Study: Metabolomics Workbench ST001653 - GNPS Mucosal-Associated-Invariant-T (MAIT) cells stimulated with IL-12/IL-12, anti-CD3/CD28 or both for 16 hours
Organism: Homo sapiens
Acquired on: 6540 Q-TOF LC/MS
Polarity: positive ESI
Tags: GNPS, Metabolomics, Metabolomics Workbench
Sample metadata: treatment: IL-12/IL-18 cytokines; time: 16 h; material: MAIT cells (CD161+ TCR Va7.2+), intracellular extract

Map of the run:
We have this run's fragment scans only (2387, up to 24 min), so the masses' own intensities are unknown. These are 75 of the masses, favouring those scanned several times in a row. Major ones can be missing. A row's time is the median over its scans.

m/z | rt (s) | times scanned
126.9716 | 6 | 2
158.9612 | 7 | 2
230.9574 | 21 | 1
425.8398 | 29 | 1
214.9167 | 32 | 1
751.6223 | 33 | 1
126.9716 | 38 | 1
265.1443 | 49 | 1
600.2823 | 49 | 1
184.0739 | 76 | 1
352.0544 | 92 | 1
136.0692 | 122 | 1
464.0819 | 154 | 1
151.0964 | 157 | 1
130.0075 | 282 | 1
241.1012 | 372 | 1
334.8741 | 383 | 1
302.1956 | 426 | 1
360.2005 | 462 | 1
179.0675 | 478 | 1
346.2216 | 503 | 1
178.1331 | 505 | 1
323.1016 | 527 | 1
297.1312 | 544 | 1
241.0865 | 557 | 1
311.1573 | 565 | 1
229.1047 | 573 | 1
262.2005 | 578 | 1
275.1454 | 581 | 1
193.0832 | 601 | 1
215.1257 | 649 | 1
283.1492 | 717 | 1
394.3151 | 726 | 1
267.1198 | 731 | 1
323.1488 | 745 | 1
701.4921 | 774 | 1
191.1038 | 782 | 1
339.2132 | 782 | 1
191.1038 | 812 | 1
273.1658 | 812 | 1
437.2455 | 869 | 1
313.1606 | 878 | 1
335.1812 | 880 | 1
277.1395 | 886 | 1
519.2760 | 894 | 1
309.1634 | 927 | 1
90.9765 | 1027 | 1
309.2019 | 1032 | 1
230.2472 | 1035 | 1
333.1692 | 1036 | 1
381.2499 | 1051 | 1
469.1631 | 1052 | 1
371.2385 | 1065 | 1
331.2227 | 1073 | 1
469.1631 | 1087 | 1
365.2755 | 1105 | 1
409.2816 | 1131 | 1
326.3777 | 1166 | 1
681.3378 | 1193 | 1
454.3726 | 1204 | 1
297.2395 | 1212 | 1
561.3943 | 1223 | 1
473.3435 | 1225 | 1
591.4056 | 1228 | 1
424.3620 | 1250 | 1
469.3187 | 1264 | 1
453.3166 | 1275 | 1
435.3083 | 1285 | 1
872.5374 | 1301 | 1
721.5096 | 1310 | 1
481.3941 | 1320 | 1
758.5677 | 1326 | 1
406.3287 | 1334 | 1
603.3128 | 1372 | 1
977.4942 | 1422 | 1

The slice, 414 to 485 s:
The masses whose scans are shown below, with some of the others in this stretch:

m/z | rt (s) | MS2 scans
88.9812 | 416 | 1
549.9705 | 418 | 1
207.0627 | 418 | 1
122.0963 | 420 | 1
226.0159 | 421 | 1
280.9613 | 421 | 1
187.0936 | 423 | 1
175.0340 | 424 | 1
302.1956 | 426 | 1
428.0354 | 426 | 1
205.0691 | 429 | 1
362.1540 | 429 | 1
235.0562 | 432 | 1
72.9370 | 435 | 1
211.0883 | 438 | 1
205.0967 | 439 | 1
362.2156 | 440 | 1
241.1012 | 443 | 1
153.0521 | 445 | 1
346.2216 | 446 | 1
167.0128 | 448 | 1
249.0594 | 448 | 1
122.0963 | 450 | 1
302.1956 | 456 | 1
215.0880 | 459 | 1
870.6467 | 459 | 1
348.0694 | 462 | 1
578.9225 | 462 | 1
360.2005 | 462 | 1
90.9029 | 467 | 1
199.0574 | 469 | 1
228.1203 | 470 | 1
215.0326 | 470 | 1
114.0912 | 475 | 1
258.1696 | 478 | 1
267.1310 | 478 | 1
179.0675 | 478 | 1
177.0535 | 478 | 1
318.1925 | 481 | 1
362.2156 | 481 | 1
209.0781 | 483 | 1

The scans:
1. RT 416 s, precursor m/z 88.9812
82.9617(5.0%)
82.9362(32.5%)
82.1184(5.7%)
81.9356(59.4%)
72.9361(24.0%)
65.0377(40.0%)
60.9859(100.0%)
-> Losses from the precursor: CO to 60.9859.

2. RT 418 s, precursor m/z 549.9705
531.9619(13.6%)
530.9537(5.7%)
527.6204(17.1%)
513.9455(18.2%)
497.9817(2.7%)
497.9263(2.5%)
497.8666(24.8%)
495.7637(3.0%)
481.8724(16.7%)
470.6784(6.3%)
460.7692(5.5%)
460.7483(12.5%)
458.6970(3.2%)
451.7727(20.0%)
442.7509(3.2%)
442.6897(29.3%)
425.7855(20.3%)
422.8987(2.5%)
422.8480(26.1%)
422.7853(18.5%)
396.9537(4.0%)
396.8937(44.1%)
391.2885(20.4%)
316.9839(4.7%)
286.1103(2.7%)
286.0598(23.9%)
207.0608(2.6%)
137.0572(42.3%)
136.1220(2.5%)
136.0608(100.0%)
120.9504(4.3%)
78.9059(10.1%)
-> Likely inorganic or metal-containing ion. Confidence 0.65.

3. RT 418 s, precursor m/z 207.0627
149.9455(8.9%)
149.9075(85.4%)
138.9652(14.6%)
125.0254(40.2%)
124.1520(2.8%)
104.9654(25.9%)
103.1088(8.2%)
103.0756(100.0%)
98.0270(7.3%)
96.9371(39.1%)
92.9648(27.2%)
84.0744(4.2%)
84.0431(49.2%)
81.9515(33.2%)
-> Best ion formula, uncertain: C9H12NaO4+. Much of the strong signal is not assigned to this ion.

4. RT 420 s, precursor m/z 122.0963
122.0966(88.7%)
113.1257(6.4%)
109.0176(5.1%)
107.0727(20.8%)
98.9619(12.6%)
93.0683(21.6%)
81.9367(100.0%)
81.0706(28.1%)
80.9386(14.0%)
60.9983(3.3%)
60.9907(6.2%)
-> Likely formula C8H11N ([M+H]+, ion C8H12N+). Much of the strong signal is not assigned to this ion.

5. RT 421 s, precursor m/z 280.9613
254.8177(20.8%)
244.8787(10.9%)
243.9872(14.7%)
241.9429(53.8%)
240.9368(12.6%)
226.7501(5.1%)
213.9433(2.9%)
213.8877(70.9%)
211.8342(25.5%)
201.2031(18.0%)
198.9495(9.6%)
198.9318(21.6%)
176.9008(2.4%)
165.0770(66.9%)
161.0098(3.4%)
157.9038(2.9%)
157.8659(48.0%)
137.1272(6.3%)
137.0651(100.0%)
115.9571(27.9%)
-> Likely inorganic or metal-containing ion. Confidence 0.65.

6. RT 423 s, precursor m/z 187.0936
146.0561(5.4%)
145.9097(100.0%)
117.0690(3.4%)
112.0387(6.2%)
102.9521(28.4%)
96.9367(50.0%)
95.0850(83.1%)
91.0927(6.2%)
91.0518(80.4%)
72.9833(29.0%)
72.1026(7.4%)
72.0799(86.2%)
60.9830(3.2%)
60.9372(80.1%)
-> No annotation.

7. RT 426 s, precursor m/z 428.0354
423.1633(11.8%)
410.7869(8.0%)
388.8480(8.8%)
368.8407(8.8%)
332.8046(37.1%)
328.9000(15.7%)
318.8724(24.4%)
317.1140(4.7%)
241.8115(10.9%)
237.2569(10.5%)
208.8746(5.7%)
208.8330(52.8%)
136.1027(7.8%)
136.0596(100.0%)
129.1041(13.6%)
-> Ion formula C10H16N5O10P2+; adduct and structure open. A better scan would help confirm this. Much of the strong signal is not assigned to this ion.

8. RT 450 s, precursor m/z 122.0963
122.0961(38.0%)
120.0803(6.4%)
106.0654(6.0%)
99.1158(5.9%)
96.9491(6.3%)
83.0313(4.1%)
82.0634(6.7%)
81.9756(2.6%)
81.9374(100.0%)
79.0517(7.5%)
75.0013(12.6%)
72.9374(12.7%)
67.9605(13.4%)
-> Ion formula C8H12N+; adduct and structure open. Much of the strong signal is not assigned to this ion.

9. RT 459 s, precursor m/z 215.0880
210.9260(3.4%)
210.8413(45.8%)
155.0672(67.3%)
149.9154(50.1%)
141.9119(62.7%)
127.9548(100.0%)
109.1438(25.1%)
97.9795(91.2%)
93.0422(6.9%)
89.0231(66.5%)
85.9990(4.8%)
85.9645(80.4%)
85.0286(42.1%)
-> Losses from the precursor: C2H4O2 to 155.0672.

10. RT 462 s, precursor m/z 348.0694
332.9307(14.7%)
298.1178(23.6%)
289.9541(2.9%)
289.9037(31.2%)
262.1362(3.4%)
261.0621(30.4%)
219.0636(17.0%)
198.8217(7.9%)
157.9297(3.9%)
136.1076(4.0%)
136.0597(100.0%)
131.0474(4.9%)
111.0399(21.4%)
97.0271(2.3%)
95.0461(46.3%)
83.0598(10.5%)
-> Best ion formula, uncertain: C10H15N5O7P+. Confidence 0.52.
Chance of each structure for C10H14N5O7P [M+H]+: adenosine 5'-monophosphate, Nc1ncnc2c1ncn2C1OC(COP(=O)(O)O)C(O)C1O, p=30%; not listed, p=70%
Assigned peaks: 83.0598: C4H7N2+; 136.0597: C4H10NO4+; 219.0636: C6H12N4O3P+

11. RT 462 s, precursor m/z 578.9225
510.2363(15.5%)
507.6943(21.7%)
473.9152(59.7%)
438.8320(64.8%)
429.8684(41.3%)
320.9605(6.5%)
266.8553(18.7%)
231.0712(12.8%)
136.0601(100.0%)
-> Likely inorganic or metal-containing ion. Confidence 0.65.

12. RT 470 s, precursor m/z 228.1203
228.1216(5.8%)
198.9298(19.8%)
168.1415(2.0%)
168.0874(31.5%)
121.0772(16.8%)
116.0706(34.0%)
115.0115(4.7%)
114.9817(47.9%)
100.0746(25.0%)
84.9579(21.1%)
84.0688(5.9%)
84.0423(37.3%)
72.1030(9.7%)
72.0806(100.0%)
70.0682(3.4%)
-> Unknown.

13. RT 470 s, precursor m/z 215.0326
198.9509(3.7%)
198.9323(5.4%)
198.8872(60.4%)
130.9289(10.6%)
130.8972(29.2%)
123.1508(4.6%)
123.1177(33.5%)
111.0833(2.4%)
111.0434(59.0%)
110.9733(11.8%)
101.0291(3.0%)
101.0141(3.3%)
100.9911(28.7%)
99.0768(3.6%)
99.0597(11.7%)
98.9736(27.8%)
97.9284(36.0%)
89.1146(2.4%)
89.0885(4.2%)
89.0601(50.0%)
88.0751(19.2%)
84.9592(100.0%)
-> No confident match or formula.

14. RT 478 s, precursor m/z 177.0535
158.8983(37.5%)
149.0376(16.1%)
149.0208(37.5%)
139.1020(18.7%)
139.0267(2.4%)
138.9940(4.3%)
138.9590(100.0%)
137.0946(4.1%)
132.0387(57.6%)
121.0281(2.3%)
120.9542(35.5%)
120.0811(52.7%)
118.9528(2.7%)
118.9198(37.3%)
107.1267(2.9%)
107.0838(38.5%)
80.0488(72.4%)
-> No annotation.

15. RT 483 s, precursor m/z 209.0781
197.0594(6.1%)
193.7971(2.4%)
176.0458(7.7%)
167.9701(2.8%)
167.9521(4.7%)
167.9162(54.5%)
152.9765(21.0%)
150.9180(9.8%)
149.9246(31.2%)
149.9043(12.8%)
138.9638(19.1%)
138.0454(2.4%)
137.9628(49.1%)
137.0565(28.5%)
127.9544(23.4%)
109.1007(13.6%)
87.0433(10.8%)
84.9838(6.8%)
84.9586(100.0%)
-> Unknown.

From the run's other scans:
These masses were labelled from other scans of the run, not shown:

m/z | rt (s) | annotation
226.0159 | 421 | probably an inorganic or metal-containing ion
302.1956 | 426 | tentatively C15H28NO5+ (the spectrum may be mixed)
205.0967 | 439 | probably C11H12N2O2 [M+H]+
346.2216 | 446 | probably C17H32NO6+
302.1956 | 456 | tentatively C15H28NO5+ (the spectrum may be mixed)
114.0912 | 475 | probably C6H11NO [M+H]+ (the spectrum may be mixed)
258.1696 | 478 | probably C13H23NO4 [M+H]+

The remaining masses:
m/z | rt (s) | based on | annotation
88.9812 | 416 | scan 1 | not assigned
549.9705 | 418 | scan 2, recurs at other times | probably an inorganic or metal-containing ion (perhaps background, or a peak's tail)
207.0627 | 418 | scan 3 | tentatively C9H12NaO4+ (the spectrum may be mixed)
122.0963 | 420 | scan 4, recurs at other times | probably C8H11N [M+H]+ (the spectrum may be mixed) (perhaps background, or a peak's tail)
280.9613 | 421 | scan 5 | probably an inorganic or metal-containing ion
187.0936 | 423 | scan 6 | not assigned
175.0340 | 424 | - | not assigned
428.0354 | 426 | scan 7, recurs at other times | probably C10H16N5O10P2+ (the spectrum may be mixed) (perhaps background, or a peak's tail)
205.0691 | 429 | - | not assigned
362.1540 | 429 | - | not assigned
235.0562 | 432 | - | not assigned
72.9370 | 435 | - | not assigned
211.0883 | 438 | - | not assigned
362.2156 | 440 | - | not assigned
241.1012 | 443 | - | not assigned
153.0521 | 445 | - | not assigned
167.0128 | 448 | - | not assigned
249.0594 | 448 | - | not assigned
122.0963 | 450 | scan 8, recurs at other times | probably C8H12N+ (the spectrum may be mixed) (perhaps background, or a peak's tail)
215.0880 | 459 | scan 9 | not assigned
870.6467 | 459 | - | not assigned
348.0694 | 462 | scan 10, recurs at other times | tentatively C10H15N5O7P+ (perhaps background, or a peak's tail)
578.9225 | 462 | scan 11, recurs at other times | probably an inorganic or metal-containing ion (perhaps background, or a peak's tail)
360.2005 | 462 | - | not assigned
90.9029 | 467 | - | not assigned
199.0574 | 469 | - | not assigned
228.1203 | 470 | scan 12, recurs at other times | not assigned (perhaps background, or a peak's tail)
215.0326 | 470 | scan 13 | not assigned
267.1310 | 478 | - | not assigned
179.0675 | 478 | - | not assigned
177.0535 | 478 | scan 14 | not assigned
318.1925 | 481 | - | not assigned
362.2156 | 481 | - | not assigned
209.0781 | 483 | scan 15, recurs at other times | not assigned (perhaps background, or a peak's tail)